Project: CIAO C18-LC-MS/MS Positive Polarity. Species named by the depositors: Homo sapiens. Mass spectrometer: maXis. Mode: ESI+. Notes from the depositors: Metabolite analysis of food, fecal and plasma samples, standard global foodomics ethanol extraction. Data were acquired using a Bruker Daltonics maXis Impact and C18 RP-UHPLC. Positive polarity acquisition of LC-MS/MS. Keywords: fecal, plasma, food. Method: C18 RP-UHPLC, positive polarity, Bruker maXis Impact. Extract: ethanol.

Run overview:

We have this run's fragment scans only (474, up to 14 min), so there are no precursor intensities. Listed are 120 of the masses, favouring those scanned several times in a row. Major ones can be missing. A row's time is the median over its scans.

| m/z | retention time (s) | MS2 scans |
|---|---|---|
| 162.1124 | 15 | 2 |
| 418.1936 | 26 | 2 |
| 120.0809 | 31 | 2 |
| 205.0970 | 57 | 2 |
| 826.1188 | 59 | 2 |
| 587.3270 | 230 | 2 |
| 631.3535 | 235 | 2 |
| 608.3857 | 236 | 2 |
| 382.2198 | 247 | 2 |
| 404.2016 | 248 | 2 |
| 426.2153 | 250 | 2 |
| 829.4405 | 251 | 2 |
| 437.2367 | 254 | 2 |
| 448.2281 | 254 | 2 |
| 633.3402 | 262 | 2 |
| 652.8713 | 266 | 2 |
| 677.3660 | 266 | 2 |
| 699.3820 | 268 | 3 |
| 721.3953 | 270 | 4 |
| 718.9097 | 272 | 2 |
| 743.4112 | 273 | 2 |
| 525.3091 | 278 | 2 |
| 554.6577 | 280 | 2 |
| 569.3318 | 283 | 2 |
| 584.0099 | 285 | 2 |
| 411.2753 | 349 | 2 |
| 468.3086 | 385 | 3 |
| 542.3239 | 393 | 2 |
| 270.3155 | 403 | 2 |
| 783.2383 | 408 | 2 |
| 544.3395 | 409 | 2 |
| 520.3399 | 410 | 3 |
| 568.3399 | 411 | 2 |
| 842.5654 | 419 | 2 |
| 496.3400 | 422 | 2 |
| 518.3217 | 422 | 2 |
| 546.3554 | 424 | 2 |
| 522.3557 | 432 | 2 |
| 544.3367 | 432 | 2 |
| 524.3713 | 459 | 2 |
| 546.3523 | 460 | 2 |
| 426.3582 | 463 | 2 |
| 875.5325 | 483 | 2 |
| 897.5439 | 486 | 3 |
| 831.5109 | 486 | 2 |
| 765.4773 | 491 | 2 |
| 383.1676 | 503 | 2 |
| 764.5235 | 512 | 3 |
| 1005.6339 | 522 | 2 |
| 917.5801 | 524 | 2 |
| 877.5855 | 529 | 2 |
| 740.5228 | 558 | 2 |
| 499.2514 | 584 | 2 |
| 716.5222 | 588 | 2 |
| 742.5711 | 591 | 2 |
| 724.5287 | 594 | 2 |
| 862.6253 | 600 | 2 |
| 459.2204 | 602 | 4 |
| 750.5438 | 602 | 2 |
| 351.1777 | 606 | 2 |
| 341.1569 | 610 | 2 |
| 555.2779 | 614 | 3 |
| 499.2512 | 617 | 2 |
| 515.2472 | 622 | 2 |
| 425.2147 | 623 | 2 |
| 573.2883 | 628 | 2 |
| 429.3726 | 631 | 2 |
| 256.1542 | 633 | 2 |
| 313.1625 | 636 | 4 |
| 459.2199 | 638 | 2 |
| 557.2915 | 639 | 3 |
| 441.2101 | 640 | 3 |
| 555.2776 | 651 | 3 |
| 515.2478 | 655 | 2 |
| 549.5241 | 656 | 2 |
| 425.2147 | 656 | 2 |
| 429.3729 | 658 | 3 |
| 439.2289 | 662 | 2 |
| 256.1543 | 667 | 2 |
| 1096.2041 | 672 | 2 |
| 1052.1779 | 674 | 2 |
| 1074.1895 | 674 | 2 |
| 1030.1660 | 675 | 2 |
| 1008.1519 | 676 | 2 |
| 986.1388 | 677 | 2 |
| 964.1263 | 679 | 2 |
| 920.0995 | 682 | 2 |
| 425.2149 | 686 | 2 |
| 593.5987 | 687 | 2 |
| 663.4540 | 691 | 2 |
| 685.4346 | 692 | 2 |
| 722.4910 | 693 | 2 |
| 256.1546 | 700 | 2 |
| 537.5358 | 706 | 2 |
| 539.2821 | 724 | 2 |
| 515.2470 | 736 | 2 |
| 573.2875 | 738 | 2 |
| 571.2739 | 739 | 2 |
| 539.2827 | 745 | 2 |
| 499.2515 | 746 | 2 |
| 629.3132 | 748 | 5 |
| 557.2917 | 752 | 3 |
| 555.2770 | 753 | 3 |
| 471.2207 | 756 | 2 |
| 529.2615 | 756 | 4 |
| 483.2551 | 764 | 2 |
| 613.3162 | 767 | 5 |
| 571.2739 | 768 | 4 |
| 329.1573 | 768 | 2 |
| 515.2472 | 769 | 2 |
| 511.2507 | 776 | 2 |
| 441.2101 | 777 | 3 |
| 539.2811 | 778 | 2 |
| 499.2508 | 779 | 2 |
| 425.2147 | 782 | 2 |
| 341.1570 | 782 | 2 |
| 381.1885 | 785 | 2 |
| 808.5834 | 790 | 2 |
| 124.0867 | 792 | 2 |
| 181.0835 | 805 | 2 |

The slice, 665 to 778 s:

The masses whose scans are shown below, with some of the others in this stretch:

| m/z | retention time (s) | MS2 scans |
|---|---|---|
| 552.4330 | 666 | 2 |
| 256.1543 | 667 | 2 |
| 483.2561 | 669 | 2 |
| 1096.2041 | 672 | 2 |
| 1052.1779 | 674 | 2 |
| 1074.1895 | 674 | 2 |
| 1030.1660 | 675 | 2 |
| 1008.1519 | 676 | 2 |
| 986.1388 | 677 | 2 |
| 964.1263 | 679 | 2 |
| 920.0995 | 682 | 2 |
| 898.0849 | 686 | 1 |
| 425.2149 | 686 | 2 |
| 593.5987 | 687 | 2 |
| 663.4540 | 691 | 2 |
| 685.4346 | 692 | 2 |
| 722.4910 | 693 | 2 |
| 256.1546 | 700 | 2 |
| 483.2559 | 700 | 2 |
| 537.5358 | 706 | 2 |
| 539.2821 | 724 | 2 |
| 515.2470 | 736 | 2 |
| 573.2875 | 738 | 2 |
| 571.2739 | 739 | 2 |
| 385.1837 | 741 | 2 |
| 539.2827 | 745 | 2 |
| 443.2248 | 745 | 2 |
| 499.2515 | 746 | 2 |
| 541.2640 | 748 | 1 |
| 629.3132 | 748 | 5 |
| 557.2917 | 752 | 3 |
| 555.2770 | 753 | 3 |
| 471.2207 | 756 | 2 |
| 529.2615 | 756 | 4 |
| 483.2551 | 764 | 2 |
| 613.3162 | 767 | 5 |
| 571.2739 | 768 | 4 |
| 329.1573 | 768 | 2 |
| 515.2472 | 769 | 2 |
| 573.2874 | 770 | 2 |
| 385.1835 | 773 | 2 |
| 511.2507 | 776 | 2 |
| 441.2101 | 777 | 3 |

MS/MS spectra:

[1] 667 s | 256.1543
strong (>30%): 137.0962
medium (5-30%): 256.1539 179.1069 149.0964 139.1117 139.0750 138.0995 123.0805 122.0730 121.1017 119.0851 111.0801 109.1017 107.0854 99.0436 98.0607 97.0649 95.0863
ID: The ion is C13H22NO4+. Confidence 0.97.
Annotated peaks:
95.0863: C7H11+
97.0649: C6H9O+
98.0607: C5H8NO+
99.0436: C5H7O2+
107.0854: C8H11+
109.1017: C8H13+
111.0801: C7H11O+
119.0851: C9H11+
121.1017: C9H13+
137.0962: C9H13O+
139.0750: C8H11O2+
139.1117: C9H15O+
149.0964: C10H13O+
179.1069: C11H15O2+ (C2H7NO2 lost)
256.1539: C13H22NO4+ (precursor)

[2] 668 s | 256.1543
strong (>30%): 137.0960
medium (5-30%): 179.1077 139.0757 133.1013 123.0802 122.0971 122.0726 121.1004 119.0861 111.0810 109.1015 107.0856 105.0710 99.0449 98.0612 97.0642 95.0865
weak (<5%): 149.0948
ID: The ion is C13H22NO4+. Confidence 0.97.
Annotated peaks:
95.0865: C7H11+
97.0642: C6H9O+
98.0612: C5H8NO+
99.0449: C5H7O2+
105.0710: C8H9+
107.0856: C8H11+
109.1015: C8H13+
111.0810: C7H11O+
119.0861: C9H11+
122.0726: C8H10O+•
122.0971: C8H12N+
133.1013: C10H13+
137.0960: C9H13O+
139.0757: C8H11O2+
179.1077: C11H15O2+ (C2H7NO2 lost)

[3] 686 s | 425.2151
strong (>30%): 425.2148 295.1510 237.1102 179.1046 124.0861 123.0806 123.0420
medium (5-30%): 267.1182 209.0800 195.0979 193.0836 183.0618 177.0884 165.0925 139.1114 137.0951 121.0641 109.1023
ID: Likely formula C20H34O8 ([M+Na]+, ion C20H34NaO8+). This scan alone may not settle the call. Confidence 0.84.
Annotated peaks:
109.1023: C8H13+
121.0641: C8H9O+
139.1114: C9H15O+
177.0884: C9H14NaO2+
179.1046: C9H16NaO2+
193.0836: C9H14NaO3+
425.2148: C20H34NaO8+ (precursor)

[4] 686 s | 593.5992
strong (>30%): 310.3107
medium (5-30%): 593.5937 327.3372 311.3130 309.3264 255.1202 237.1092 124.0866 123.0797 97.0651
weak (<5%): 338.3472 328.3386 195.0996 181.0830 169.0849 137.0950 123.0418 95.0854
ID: Tentatively CCCCCCCCCCCCCCCCCC(=O)NCCNC(=O)CCCCCCCCCCCCCCCCC or a related isomer (C38H76N2O2, [M+H]+). Confidence 0.67.
Annotated peaks:
97.0651: C6H9O+
309.3264: C20H41N2+
310.3107: C20H40NO+
327.3372: C20H43N2O+
593.5937: C38H77N2O2+ (precursor)

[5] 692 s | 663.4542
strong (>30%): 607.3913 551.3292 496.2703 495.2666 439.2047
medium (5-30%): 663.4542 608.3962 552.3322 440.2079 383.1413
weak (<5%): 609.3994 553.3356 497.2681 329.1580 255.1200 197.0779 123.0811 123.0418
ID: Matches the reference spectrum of Tris(2,4-di-tert-butylphenyl)phosphate. Formula C42H63O4P, ion [M+H]+, structure c1(C(C)(C)C)cc(C(C)(C)C)ccc1OP(=O)(Oc1ccc(C(C)(C)C)cc1C(C)(C)C)Oc1ccc(C(C)(C)C)cc1C(C)(C)C. A positional isomer or stereoisomer could give the same spectrum.
Annotated peaks:
383.1413: C22H24O4P+
439.2047: C26H32O4P+
495.2666: C30H40O4P+
551.3292: C34H48O4P+
607.3913: C38H56O4P+ (C4H8 lost)
663.4542: C42H64O4P+ (precursor)

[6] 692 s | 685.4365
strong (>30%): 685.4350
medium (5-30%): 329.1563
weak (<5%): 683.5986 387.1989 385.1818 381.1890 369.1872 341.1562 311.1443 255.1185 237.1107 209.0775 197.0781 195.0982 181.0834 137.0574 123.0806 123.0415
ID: Comes out with scan 5, and together they fit one molecule, C42H63O4P, as [M+H]+ there and [M+Na]+ here. That would make the ion C42H63NaO4P+.

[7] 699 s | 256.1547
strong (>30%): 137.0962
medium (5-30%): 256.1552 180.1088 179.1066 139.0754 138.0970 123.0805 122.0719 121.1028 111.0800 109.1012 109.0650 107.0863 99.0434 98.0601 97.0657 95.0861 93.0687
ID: The ion is C13H22NO4+. Confidence 0.97.
Annotated peaks:
95.0861: C7H11+
97.0657: C6H9O+
98.0601: C5H8NO+
99.0434: C5H7O2+
107.0863: C8H11+
109.0650: C7H9O+
109.1012: C8H13+
111.0800: C7H11O+
122.0719: C8H10O+•
137.0962: C9H13O+
139.0754: C8H11O2+
179.1066: C11H15O2+ (C2H7NO2 lost)
256.1552: C13H22NO4+ (precursor)

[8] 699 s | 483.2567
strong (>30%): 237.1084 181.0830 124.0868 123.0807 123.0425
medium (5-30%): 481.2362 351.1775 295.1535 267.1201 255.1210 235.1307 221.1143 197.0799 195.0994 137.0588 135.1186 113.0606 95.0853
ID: Low-mass fragments fit 124.0868 C6H10N3+, 95.0853 C7H11+.

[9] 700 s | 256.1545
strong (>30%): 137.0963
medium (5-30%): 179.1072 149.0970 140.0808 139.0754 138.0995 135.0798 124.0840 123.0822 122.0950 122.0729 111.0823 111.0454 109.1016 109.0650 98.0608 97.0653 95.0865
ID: The ion is C13H22NO4+. Confidence 0.97.
Annotated peaks:
95.0865: C7H11+
97.0653: C6H9O+
98.0608: C5H8NO+
109.0650: C7H9O+
109.1016: C8H13+
122.0729: C8H10O+•
135.0798: C9H11O+
137.0963: C9H13O+
139.0754: C8H11O2+
149.0970: C10H13O+
179.1072: C11H15O2+ (C2H7NO2 lost)

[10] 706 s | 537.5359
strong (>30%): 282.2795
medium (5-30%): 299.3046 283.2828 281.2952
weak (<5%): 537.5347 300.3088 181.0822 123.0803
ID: Tentatively N-[2-(hexadecanoylamino)ethyl]hexadecanamide, CCCCCCCCCCCCCCCC(=O)NCCNC(=O)CCCCCCCCCCCCCCC or a related isomer (C34H68N2O2, [M+H]+). This scan alone may not settle the call. Confidence 0.66.
Annotated peaks:
281.2952: C18H37N2+
282.2795: C18H36NO+
537.5347: C34H69N2O2+ (precursor)

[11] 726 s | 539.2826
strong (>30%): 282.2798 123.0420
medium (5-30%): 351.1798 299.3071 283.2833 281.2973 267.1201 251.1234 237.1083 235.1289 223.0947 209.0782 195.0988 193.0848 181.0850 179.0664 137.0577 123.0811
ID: Unknown.

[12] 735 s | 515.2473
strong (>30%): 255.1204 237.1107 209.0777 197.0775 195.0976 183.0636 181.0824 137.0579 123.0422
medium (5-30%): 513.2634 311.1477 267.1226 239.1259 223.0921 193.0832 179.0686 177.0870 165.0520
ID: Ion formula probably C21H35N6O9+. This spectrum alone may not be enough to confirm it. Confidence 0.58.
Annotated peaks:
177.0870: C6H13N2O4+
179.0686: C6H7N6O+
223.0921: C7H15N2O6+
239.1259: C9H15N6O2+
267.1226: C14H19O5+
311.1477: C12H19N6O4+

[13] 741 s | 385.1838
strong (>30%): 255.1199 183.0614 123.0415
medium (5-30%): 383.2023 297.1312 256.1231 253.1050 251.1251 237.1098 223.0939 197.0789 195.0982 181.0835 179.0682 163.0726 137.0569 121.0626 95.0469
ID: Ion formula probably C17H30NaO8+. Confidence 0.60.
Annotated peaks:
95.0469: C4H8NaO+
121.0626: C6H10NaO+
163.0726: C8H12NaO2+
179.0682: C8H12NaO3+
223.0939: C10H16NaO4+
251.1251: C12H20NaO4+
253.1050: C11H18NaO5+
297.1312: C13H22NaO6+ (C4H8O2 lost)

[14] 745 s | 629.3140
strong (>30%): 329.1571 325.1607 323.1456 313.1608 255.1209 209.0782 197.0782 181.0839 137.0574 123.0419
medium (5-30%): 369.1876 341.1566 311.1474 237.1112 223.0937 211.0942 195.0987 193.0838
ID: No annotation.

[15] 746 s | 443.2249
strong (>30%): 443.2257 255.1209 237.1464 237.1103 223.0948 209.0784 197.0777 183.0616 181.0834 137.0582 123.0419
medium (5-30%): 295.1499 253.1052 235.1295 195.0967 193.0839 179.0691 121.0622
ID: Ion formula probably C20H36NaO9+. This ion alone may not settle the call. Confidence 0.77.
Annotated peaks:
121.0622: C6H10NaO+
179.0691: C8H12NaO3+
193.0839: C9H14NaO3+
223.0948: C10H16NaO4+
237.1464: C12H22NaO3+
253.1052: C11H18NaO5+
443.2257: C20H36NaO9+ (precursor)

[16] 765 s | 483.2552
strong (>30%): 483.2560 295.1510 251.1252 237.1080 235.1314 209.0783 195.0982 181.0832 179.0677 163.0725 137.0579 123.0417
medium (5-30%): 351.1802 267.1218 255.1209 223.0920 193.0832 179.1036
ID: Ion formula probably C23H40NaO9+. This scan alone may not settle the call. Confidence 0.63.
Annotated peaks:
163.0725: C8H12NaO2+
179.0677: C8H12NaO3+
193.0832: C9H14NaO3+
235.1314: C12H20NaO3+
251.1252: C12H20NaO4+
267.1218: C12H20NaO5+
483.2560: C23H40NaO9+ (precursor)

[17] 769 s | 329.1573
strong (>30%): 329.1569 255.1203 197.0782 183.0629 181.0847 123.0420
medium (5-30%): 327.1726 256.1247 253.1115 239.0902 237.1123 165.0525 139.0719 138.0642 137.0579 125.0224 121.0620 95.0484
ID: Likely formula C14H26O7 ([M+Na]+, ion C14H26NaO7+). This scan alone may not settle the call. Confidence 0.77.
Annotated peaks:
95.0484: C6H7O+
121.0620: C6H10NaO+
165.0525: C7H10NaO3+
183.0629: C7H12NaO4+
239.0902: C10H16NaO5+ (C4H10O2 lost)
329.1569: C14H26NaO7+ (precursor)

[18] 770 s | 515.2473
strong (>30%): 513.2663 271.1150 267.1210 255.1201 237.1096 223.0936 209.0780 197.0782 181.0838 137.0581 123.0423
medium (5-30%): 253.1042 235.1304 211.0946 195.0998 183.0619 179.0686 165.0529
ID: Ion formula probably C21H35N6O9+. This spectrum alone may not be enough to confirm it. Confidence 0.68.
Annotated peaks:
179.0686: C6H7N6O+
183.0619: C4H11N2O6+
211.0946: C7H11N6O2+
235.1304: C10H15N6O+
267.1210: C10H15N6O3+

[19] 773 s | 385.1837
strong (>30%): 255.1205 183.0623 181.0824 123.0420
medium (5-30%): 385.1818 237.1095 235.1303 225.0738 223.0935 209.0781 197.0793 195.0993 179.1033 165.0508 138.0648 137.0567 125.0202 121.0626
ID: Ion formula probably C17H30NaO8+. Confidence 0.60.
Annotated peaks:
121.0626: C6H10NaO+
125.0202: C4H6NaO3+
183.0623: C7H12NaO4+
225.0738: C9H14NaO5+
235.1303: C12H20NaO3+
385.1818: C17H30NaO8+ (precursor)

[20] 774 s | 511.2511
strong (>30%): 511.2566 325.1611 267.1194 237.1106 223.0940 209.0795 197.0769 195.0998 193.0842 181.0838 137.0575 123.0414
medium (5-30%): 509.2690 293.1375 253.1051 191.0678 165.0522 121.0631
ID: Not annotated.

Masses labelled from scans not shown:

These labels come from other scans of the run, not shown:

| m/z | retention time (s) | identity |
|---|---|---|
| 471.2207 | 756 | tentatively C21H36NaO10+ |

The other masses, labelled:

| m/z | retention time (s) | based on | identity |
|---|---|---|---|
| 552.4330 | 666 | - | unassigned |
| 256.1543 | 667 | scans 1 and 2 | C13H22NO4+ |
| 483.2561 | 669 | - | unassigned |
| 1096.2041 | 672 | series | likely an ethoxylated polymer, one of a series with steps of C2H4O |
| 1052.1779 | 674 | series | likely an ethoxylated polymer, one of a series with steps of C2H4O |
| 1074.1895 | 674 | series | likely an ethoxylated polymer, one of a series with steps of C2H4O |
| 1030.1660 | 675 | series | likely an ethoxylated polymer, one of a series with steps of C2H4O |
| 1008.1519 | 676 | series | likely an ethoxylated polymer, one of a series with steps of C2H4O |
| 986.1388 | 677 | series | likely an ethoxylated polymer, one of a series with steps of C2H4O |
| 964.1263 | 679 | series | likely an ethoxylated polymer, one of a series with steps of C2H4O |
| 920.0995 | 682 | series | likely an ethoxylated polymer, one of a series with steps of C2H4O |
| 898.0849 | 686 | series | likely an ethoxylated polymer, one of a series with steps of C2H4O |
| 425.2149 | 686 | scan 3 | probably C20H34O8 [M+Na]+ |
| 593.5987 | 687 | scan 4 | tentatively CCCCCCCCCCCCCCCCCC(=O)NCCNC(=O)CCCCCCCCCCCCCCCCC or an isomer, C38H76N2O2 [M+H]+, usually a lab contaminant |
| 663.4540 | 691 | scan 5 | putatively Tris(2,4-di-tert-butylphenyl)phosphate, C42H63O4P [M+H]+, usually a lab contaminant |
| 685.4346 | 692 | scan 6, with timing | probably [M+Na]+ of the molecule that gives 663.4540 (putatively Tris(2,4-di-tert-butylphenyl)phosphate), usually a lab contaminant |
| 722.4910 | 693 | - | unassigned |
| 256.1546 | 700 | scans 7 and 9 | C13H22NO4+ |
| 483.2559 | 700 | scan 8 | unassigned |
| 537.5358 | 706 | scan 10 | tentatively N-[2-(hexadecanoylamino)ethyl]hexadecanamide or an isomer, C34H68N2O2 [M+H]+, usually a lab contaminant |
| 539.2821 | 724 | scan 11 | unassigned |
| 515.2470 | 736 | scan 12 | tentatively C21H35N6O9+ |
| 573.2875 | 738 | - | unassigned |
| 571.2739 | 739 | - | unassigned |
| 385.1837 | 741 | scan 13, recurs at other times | tentatively C17H30NaO8+ (perhaps background, or a peak's tail) |
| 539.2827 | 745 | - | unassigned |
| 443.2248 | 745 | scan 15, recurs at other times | tentatively C20H36NaO9+ (perhaps background, or a peak's tail) |
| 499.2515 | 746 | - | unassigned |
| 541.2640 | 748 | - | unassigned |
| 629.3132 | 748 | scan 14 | unassigned |
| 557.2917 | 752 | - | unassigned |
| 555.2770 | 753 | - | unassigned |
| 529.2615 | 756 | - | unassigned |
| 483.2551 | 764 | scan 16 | tentatively C23H40NaO9+ |
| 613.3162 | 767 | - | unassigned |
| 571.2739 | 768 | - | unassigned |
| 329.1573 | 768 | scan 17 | probably C14H26O7 [M+Na]+ |
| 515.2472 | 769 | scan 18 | tentatively C21H35N6O9+ |
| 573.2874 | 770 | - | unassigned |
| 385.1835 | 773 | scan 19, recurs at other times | tentatively C17H30NaO8+ (perhaps background, or a peak's tail) |
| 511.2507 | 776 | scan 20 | unassigned |
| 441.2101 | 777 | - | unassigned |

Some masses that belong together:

- At 691 s, 2 masses probably come from one molecule, putatively Tris(2,4-di-tert-butylphenyl)phosphate (C42H63O4P), usually a lab contaminant: 663.4540 [M+H]+ and 685.4346 [M+Na]+.